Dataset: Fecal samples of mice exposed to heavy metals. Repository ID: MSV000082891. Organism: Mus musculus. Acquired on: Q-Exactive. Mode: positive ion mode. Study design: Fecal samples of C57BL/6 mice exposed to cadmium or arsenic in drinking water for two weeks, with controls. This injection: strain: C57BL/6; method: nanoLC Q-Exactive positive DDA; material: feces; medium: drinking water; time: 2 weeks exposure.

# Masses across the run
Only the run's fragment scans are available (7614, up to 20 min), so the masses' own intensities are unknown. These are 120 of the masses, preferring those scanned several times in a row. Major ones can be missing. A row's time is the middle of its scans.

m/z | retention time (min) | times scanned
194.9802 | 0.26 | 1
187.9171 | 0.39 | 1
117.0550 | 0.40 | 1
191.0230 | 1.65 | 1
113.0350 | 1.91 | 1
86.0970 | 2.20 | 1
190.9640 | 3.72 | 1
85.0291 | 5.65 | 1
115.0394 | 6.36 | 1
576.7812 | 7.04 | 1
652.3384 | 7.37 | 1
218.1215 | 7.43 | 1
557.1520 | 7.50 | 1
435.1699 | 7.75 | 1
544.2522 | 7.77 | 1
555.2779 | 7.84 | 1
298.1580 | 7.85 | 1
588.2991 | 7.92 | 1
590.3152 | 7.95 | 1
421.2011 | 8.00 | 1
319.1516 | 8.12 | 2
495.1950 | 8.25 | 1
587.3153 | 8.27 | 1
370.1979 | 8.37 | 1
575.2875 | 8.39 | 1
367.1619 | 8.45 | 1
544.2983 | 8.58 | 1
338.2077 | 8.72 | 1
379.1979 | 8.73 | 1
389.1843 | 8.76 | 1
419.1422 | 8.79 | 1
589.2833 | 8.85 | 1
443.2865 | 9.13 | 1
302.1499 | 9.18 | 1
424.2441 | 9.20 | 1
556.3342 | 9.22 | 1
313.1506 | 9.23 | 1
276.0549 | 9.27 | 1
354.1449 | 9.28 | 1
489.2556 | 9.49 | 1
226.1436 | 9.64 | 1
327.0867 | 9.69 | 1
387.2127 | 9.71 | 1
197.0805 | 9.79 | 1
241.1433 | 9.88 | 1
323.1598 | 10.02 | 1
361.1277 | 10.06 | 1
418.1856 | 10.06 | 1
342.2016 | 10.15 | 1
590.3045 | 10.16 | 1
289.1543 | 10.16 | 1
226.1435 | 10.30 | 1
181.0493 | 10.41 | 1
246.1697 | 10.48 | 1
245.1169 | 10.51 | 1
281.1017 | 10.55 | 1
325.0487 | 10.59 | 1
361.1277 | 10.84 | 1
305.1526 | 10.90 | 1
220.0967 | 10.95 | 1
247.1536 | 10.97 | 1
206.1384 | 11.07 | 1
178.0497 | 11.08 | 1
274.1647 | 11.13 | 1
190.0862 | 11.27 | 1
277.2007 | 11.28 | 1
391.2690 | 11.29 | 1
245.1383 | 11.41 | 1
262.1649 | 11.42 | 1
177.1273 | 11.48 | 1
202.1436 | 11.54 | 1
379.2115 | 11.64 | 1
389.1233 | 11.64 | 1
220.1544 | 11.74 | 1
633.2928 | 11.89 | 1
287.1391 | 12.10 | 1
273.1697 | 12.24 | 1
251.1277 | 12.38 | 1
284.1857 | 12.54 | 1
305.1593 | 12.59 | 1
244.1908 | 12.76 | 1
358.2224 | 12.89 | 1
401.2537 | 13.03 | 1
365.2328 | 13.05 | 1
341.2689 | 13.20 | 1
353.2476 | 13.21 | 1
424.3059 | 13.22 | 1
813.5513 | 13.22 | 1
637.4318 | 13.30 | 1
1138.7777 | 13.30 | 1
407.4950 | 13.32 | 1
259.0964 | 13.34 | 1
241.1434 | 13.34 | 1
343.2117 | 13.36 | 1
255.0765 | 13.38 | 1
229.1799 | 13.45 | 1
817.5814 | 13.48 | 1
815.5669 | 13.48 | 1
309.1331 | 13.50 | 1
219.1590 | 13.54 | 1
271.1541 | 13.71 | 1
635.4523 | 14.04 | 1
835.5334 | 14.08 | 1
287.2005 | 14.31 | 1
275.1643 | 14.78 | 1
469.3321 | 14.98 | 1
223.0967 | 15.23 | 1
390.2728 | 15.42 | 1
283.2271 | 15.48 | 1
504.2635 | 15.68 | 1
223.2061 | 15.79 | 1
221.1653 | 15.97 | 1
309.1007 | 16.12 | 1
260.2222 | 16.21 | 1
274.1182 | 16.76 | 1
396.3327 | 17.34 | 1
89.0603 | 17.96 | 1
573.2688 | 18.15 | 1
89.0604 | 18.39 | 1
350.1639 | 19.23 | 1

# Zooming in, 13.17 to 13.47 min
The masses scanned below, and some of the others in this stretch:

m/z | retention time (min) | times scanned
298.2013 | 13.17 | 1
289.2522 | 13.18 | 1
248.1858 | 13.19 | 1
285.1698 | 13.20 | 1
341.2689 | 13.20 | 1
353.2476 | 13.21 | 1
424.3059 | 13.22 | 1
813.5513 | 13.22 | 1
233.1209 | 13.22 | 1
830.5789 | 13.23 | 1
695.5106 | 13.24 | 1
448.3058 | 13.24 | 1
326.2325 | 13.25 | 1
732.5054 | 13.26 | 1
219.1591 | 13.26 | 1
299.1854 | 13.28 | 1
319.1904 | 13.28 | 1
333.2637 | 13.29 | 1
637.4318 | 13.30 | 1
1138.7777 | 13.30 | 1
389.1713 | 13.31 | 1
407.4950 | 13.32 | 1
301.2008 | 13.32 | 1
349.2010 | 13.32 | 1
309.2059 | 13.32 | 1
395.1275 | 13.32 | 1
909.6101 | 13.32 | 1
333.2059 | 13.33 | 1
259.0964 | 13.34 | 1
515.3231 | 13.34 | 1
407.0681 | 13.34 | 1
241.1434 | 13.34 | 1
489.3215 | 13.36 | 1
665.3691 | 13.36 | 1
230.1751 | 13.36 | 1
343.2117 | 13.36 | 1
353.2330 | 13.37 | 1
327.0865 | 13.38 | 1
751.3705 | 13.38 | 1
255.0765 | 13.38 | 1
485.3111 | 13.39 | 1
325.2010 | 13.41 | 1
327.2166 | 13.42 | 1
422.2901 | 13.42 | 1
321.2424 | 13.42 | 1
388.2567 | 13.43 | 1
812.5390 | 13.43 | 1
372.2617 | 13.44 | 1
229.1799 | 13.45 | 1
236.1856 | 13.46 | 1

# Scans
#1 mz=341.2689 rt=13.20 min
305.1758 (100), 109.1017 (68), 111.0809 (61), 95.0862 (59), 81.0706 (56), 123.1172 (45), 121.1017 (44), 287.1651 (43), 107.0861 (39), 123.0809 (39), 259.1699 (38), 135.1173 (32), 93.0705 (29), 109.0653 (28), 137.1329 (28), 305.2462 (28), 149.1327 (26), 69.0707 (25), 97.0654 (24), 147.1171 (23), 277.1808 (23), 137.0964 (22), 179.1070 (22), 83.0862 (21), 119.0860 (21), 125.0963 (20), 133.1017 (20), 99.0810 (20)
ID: Ion formula C20H37O4+; adduct and structure open.
Assigned peaks: 69.0707 C5H9+ | 81.0706 C6H9+ | 83.0862 C6H11+ | 93.0705 C7H9+ | 95.0862 C7H11+ | 97.0654 C6H9O+ | 99.0810 C6H11O+ | 107.0861 C8H11+ | 109.0653 C7H9O+ | 109.1017 C8H13+ | 111.0809 C7H11O+ | 119.0860 C9H11+ | 121.1017 C9H13+ | 123.0809 C8H11O+ | 123.1172 C9H15+ | 125.0963 C8H13O+ | 133.1017 C10H13+ | 135.1173 C10H15+ | 137.0964 C9H13O+ | 137.1329 C10H17+ | 147.1171 C11H15+ | 149.1327 C11H17+ | 179.1070 C11H15O2+

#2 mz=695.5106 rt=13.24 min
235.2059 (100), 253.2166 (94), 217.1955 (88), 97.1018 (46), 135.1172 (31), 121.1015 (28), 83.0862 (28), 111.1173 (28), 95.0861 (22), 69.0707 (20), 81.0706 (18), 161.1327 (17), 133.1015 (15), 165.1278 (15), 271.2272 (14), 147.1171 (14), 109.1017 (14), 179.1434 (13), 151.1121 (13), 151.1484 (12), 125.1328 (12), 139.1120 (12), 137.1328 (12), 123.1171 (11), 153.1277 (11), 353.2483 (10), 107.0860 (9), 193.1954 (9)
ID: Candidate ion formulas, none certain: C40H71O9+ 0.74. Top candidate: [M+H]+ of C40H70O9. If C40H71O9+: assigned ions: 353.2483 C24H33O2+, 271.2272 C16H31O3+, 253.2166 C16H29O2+, 235.2059 C16H27O+, 217.1955 C16H25+, 193.1954 C14H25+, 179.1434 C12H19O+, 165.1278 C11H17O+, 161.1327 C12H17+, 153.1277 C10H17O+, 151.1484 C11H19+, 151.1121 C10H15O+, 147.1171 C11H15+, 139.1120 C9H15O+, 137.1328 C10H17+, 135.1172 C10H15+, 133.1015 C10H13+, 125.1328 C9H17+, 123.1171 C9H15+, 121.1015 C9H13+, 111.1173 C8H15+, 109.1017 C8H13+, 107.0860 C8H11+, 97.1018 C7H13+, 95.0861 C7H11+, 83.0862 C6H11+, 81.0706 C6H9+, 69.0707 C5H9+. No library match.

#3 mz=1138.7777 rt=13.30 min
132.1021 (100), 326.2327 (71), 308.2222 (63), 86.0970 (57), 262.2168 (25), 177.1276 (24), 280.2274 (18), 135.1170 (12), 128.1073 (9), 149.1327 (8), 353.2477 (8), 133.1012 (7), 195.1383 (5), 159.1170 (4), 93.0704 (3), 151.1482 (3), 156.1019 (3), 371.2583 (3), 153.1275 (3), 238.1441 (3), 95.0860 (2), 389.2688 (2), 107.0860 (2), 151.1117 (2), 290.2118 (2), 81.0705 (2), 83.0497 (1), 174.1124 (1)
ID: Fragments with one fitting formula: 149.1327 C11H17+, 135.1170 C10H15+, 133.1012 C10H13+, 86.0970 C5H12N+. Possible markers: 86.0970 (leucine or isoleucine immonium). No confident formula. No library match.

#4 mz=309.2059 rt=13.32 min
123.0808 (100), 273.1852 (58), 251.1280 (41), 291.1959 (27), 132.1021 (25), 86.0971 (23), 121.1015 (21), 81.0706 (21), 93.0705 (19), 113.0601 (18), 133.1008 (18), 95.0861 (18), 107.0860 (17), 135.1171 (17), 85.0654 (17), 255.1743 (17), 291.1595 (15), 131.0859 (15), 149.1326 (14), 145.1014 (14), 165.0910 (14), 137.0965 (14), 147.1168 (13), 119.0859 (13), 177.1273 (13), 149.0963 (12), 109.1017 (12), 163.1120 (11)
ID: Mass differences fit H2O to 291.1959, 2 H2O to 273.1852, 3 H2O to 255.1743. Fragments with one fitting formula: 149.1326 C11H17+, 147.1168 C11H15+, 145.1014 C11H13+, 135.1171 C10H15+, 131.0859 C10H11+, 121.1015 C9H13+, 119.0859 C9H11+, 109.1017 C8H13+, 107.0860 C8H11+, 95.0861 C7H11+, 93.0705 C7H9+, 86.0971 C5H12N+, 85.0654 C5H9O+, 81.0706 C6H9+. Possible markers: 86.0971 (leucine or isoleucine immonium). No confident formula. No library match.

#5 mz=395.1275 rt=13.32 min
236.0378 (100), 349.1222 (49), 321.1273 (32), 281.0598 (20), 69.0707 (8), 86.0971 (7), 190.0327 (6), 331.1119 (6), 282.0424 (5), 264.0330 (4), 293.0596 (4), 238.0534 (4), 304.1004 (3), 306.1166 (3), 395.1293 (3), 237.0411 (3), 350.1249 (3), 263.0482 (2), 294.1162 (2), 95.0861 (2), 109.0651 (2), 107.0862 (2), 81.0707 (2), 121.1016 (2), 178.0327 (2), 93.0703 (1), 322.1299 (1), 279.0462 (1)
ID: C18H23N2O6S+; most likely C18H22N2O6S as [M+H]+. No structure assigned. Likely class: Carboxylic acids and derivatives.
Assigned peaks: 69.0707 C5H9+ | 86.0971 C5H12N+ | 190.0327 C10H8NOS+ | 236.0378 C11H10NO3S+ | 264.0330 C12H10NO4S+ | 281.0598 C12H13N2O4S+ | 321.1273 C16H21N2O3S+ | 331.1119 C17H19N2O3S+ | 349.1222 C17H21N2O4S+ | 395.1293 precursor

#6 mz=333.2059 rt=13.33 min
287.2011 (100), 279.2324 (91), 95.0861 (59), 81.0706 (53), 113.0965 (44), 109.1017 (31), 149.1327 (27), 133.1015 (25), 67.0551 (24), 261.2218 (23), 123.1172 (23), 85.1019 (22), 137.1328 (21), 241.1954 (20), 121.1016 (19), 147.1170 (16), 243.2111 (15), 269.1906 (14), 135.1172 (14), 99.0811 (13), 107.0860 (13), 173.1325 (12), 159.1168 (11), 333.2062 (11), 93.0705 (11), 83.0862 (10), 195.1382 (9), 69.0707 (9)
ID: C20H29O4+; most likely C20H28O4 as [M+H]+. No structure assigned.
Candidates for C20H28O4 [M+H]+, with the chance of each: Gibberellin A12, C=C1CC23CC1CCC2C1(C)CCCC(C)(C(=O)O)C1C3C(=O)O (9%) | pinusolidic acid, C=C1CCC2C(C)(C(=O)O)CCCC2(C)C1CCC1=CCOC1=O (3%) | something else (88%)
Assigned peaks: 67.0551 C5H7+ | 69.0707 C5H9+ | 81.0706 C6H9+ | 83.0862 C6H11+ | 85.1019 C6H13+ | 93.0705 C7H9+ | 95.0861 C7H11+ | 99.0811 C6H11O+ | 107.0860 C8H11+ | 109.1017 C8H13+ | 113.0965 C7H13O+ | 121.1016 C9H13+ | 123.1172 C9H15+ | 133.1015 C10H13+ | 135.1172 C10H15+ | 137.1328 C10H17+ | 147.1170 C11H15+ | 149.1327 C11H17+ | 159.1168 C12H15+ | 173.1325 C13H17+ | 195.1382 C12H19O2+ | 241.1954 C18H25+ | 243.2111 C18H27+ | 261.2218 C18H29O+ | 269.1906 C19H25O+ | 287.2011 C19H27O2+ | 333.2062 precursor

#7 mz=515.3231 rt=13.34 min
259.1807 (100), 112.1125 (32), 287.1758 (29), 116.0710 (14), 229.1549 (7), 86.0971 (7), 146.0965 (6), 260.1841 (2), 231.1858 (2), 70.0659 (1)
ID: C28H43N4O5+; most likely C28H42N4O5 as [M+H]+. No structure assigned.
Assigned peaks: 86.0971 C5H12N+ | 112.1125 C7H14N+ | 116.0710 C5H10NO2+ | 146.0965 C10H12N+ | 229.1549 C11H21N2O3+ | 259.1807 C16H23N2O+ | 287.1758 C17H23N2O2+

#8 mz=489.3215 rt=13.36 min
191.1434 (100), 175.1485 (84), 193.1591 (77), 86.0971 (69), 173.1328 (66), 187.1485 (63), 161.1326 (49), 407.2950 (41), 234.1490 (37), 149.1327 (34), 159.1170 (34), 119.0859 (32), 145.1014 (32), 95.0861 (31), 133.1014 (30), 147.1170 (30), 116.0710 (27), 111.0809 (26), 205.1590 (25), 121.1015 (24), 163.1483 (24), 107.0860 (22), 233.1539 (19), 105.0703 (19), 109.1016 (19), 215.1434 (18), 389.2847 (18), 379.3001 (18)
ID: Fragments with one fitting formula: 173.1328 C13H17+, 163.1483 C12H19+, 161.1326 C12H17+, 159.1170 C12H15+, 149.1327 C11H17+, 147.1170 C11H15+, 145.1014 C11H13+, 133.1014 C10H13+, 121.1015 C9H13+, 119.0859 C9H11+, 116.0710 C5H10NO2+, 109.1016 C8H13+, 107.0860 C8H11+, 105.0703 C8H9+, 95.0861 C7H11+, 86.0971 C5H12N+. Possible markers: 86.0971 (leucine or isoleucine immonium). No confident formula. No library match.

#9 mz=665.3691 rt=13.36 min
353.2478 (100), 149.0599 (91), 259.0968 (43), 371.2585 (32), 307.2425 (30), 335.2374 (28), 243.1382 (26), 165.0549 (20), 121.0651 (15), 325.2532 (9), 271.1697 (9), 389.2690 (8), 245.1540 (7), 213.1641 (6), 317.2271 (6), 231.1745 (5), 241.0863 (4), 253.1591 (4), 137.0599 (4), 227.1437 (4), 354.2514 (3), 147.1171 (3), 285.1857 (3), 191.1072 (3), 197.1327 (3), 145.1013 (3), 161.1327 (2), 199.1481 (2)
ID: Candidate ion formulas, none certain: C39H53O9+ 0.61. Top candidate: [M+H]+ of C39H52O9. If C39H53O9+: fragments: 389.2690 C24H37O4+, 371.2585 C24H35O3+, 353.2478 C24H33O2+, 335.2374 C24H31O+, 325.2532 C23H33O+, 317.2271 C24H29+, 307.2425 C23H31+, 271.1697 C18H23O2+, 259.0968 C15H15O4+, 253.1591 C18H21O+, 245.1540 C16H21O2+, 243.1382 C16H19O2+, 241.0863 C15H13O3+, 231.1745 C16H23O+, 213.1641 C16H21+, 165.0549 C9H9O3+, 149.0599 C9H9O2+, 121.0651 C8H9O+. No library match.

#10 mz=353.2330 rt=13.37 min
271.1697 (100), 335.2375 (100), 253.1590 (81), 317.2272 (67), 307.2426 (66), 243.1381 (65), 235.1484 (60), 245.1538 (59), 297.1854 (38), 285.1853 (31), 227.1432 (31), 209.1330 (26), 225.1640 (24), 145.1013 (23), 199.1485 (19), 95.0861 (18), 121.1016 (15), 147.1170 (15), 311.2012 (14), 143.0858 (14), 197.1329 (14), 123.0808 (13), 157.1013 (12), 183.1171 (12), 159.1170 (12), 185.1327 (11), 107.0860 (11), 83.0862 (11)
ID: Ion formula C20H33O5+; adduct and structure open. A better scan would help confirm this.

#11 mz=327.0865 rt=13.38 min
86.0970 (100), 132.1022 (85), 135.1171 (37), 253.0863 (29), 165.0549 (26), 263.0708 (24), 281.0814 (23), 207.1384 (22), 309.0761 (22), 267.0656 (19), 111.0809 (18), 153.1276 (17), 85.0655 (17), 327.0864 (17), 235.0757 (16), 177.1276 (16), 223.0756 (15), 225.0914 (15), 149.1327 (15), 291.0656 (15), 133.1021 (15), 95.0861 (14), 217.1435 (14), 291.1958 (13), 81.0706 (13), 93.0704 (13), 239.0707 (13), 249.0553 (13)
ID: Mass differences fit H2O to 309.0761, CH2O2 to 281.0814, CH2O2 + H2O to 263.0708, C2H2O3 to 253.0863. Fragments with one fitting formula: 133.1021 C10H13+, 95.0861 C7H11+, 93.0704 C7H9+, 86.0970 C5H12N+, 85.0655 C5H9O+, 81.0706 C6H9+. Possible markers: 86.0970 (leucine or isoleucine immonium). Candidate ion formulas, none certain: C10H19N2O8S+ 0.32. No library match.

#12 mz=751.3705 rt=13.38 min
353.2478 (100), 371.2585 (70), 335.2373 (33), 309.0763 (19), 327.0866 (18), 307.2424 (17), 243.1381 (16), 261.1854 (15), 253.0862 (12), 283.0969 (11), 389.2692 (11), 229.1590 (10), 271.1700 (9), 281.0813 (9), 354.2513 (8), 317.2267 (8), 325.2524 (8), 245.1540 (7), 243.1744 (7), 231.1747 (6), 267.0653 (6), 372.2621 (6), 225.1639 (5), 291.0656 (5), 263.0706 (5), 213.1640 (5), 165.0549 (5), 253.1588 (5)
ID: Candidate ion formulas, none certain: C42H55O12+ 0.50. Top candidate: [M+H]+ of C42H54O12. If C42H55O12+: assigned ions: 389.2692 C24H37O4+, 371.2585 C24H35O3+, 353.2478 C24H33O2+, 335.2373 C24H31O+, 327.0866 C18H15O6+, 325.2524 C23H33O+, 317.2267 C24H29+, 309.0763 C18H13O5+, 307.2424 C23H31+, 291.0656 C18H11O4+, 283.0969 C17H15O4+, 281.0813 C17H13O4+, 271.1700 C18H23O2+, 267.0653 C16H11O4+, 263.0706 C17H11O3+, 261.1854 C17H25O2+, 253.1588 C18H21O+, 253.0862 C16H13O3+, 245.1540 C16H21O2+, 243.1744 C17H23O+, 243.1381 C16H19O2+, 231.1747 C16H23O+, 229.1590 C16H21O+, 225.1639 C17H21+, 213.1640 C16H21+, 165.0549 C9H9O3+. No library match.

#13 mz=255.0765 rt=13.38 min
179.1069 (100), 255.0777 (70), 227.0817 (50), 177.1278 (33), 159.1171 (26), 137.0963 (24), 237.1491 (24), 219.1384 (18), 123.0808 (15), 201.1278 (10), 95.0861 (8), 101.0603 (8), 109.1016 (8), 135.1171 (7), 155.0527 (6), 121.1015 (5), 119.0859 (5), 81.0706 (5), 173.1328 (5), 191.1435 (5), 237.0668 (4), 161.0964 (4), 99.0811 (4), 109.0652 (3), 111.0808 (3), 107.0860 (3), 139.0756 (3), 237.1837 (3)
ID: Mass differences fit CO to 227.0817. Fragments with one fitting formula: 159.1171 C12H15+, 135.1171 C10H15+, 121.1015 C9H13+, 119.0859 C9H11+, 101.0603 C5H9O2+. No confident formula. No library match.

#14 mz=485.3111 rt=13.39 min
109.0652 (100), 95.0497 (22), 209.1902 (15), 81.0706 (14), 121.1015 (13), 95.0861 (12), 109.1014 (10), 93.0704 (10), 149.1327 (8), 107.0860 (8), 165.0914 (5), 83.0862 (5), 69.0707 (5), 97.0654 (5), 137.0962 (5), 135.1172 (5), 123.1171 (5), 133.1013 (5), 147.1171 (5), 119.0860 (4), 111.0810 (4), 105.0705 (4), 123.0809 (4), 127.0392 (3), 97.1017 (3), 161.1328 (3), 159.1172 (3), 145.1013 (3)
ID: Tentative composition C26H45O8+.
Assigned peaks: 69.0707 C5H9+ | 81.0706 C6H9+ | 83.0862 C6H11+ | 93.0704 C7H9+ | 95.0497 C6H7O+ | 95.0861 C7H11+ | 97.0654 C6H9O+ | 107.0860 C8H11+ | 109.0652 C7H9O+ | 109.1014 C8H13+ | 111.0810 C7H11O+ | 119.0860 C9H11+ | 121.1015 C9H13+ | 123.1171 C9H15+ | 133.1013 C10H13+ | 135.1172 C10H15+ | 137.0962 C9H13O+ | 147.1171 C11H15+ | 149.1327 C11H17+ | 165.0914 C10H13O2+ | 209.1902 C14H25O+

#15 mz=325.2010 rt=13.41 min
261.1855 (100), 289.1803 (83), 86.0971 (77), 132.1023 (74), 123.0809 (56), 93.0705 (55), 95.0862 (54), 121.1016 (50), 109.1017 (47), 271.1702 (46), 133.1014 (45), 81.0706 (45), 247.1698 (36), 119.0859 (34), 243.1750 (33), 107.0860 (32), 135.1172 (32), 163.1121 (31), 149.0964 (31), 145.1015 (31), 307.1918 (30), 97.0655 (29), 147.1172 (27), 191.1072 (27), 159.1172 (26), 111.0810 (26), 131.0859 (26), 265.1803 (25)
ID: Mass differences fit H2O to 307.1918, 2 H2O to 289.1803, 3 H2O to 271.1702, CH2O2 + H2O to 261.1855. Fragments with one fitting formula: 159.1172 C12H15+, 147.1172 C11H15+, 145.1015 C11H13+, 135.1172 C10H15+, 133.1014 C10H13+, 131.0859 C10H11+, 121.1016 C9H13+, 119.0859 C9H11+, 111.0810 C7H11O+, 109.1017 C8H13+, 107.0860 C8H11+, 97.0655 C6H9O+, 95.0862 C7H11+, 93.0705 C7H9+, 86.0971 C5H12N+, 81.0706 C6H9+. Possible markers: 86.0971 (leucine or isoleucine immonium). No confident formula. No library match.

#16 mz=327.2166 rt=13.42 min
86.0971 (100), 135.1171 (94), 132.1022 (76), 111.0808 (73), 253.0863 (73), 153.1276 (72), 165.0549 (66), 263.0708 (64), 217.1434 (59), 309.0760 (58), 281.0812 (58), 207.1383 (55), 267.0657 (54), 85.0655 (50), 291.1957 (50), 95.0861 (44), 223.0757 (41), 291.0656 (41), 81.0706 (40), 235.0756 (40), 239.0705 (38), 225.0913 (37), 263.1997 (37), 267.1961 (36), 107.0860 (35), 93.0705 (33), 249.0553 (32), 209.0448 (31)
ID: Mass differences fit 2 H2O to 291.1957, C2H4O2 to 267.1961. Fragments with one fitting formula: 135.1171 C10H15+, 107.0860 C8H11+, 95.0861 C7H11+, 93.0705 C7H9+, 86.0971 C5H12N+, 85.0655 C5H9O+, 81.0706 C6H9+. Possible markers: 86.0971 (leucine or isoleucine immonium). No confident formula. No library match.

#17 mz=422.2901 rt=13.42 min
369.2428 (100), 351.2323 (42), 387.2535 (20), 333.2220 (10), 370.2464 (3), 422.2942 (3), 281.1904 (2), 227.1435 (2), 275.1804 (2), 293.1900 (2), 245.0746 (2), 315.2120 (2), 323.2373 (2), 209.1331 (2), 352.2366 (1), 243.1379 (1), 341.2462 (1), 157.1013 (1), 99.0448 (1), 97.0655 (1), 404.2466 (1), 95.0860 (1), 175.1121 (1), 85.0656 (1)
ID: Tentatively 3a-7,12-diketo-cholanic-acid, CC(CCC(=O)O)C1CCC2C3C(=O)CC4CC(O)CCC4(C)C3CC(=O)C12C or a related isomer (C24H36O5, [M+NH4]+). Likely class: Steroids and steroid derivatives.
Candidates for C24H36O5 [M+NH4]+, with the chance of each: 3a-7,12-diketo-cholanic-acid, CC(CCC(=O)O)C1CCC2C3C(=O)CC4CC(O)CCC4(C)C3CC(=O)C12C (31%) | something else (69%)
Assigned peaks: 333.2220 C24H29O+ | 351.2323 C24H31O2+ | 369.2428 C24H33O3+ | 387.2535 C24H35O4+ | 422.2942 precursor

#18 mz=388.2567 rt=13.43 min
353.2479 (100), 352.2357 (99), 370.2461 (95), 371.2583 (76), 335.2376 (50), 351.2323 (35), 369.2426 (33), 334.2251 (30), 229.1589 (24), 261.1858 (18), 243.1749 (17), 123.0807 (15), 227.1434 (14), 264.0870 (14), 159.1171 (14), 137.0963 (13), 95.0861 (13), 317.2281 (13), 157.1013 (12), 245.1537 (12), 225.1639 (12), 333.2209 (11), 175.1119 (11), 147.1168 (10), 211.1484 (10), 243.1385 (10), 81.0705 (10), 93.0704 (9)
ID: Ion formula C24H35O4+; adduct and structure open. What was isolated is the M+1 isotope of that ion.

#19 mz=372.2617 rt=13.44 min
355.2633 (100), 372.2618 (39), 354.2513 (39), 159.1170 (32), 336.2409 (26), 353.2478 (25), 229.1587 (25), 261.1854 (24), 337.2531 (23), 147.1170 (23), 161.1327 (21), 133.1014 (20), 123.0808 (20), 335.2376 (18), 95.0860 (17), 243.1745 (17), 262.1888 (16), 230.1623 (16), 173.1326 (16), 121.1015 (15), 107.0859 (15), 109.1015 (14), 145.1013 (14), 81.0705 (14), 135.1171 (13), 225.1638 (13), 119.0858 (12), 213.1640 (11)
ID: Ion formula C24H35O3+; adduct and structure open. What was isolated is the M+1 isotope of that ion.

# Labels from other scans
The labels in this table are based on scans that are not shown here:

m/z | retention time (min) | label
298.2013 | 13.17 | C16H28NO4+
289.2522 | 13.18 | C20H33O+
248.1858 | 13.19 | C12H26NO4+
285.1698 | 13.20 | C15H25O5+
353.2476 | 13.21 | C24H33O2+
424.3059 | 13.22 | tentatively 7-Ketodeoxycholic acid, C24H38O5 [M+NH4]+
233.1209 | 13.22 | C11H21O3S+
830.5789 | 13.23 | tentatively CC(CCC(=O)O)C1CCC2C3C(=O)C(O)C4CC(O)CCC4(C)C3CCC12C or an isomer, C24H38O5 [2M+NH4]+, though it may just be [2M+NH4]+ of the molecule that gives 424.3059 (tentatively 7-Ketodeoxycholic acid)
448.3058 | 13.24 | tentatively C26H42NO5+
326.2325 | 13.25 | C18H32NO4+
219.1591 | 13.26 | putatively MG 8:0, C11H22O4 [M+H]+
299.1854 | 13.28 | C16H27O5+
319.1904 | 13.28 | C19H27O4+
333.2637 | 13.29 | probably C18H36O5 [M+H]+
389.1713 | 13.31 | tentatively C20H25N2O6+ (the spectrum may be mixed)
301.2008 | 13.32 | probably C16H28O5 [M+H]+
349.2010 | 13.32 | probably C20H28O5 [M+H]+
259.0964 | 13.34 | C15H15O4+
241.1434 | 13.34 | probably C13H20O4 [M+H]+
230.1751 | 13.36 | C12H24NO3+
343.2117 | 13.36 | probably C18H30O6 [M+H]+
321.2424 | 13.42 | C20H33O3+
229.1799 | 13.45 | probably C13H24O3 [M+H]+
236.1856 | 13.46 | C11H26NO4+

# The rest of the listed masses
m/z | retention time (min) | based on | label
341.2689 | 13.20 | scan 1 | C20H37O4+
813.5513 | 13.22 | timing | probably [2M+H]+ of the molecule that gives 424.3059 (tentatively 7-Ketodeoxycholic acid)
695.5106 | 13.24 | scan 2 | unassigned
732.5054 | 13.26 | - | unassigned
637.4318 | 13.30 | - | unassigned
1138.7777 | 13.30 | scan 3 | unassigned
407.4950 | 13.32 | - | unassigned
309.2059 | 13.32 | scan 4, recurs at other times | unassigned (perhaps background, or a peak's tail)
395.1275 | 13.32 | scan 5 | probably C18H22N2O6S [M+H]+
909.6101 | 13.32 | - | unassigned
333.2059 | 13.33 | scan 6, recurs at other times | probably C20H28O4 [M+H]+ (perhaps background, or a peak's tail)
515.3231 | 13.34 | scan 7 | probably C28H42N4O5 [M+H]+
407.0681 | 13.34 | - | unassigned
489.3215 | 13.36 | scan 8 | unassigned
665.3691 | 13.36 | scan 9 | unassigned
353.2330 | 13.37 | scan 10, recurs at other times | probably C20H33O5+ (perhaps background, or a peak's tail)
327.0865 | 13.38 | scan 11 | unassigned
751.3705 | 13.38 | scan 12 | unassigned
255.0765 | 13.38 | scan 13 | unassigned
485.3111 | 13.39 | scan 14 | tentatively C26H45O8+
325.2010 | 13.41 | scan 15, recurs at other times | unassigned (perhaps background, or a peak's tail)
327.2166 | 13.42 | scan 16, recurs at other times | unassigned (perhaps background, or a peak's tail)
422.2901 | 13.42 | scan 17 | tentatively 3a-7,12-diketo-cholanic-acid or an isomer, C24H36O5 [M+NH4]+
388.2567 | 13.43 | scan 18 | perhaps an isotope peak of C24H35O4+
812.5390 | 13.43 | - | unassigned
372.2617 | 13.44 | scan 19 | perhaps an isotope peak of C24H35O3+

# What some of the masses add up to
- At 13.22 min, 2 masses probably come from one molecule, tentatively 7-Ketodeoxycholic acid (C24H38O5): 424.3059 [M+NH4]+ and 813.5513 [2M+H]+.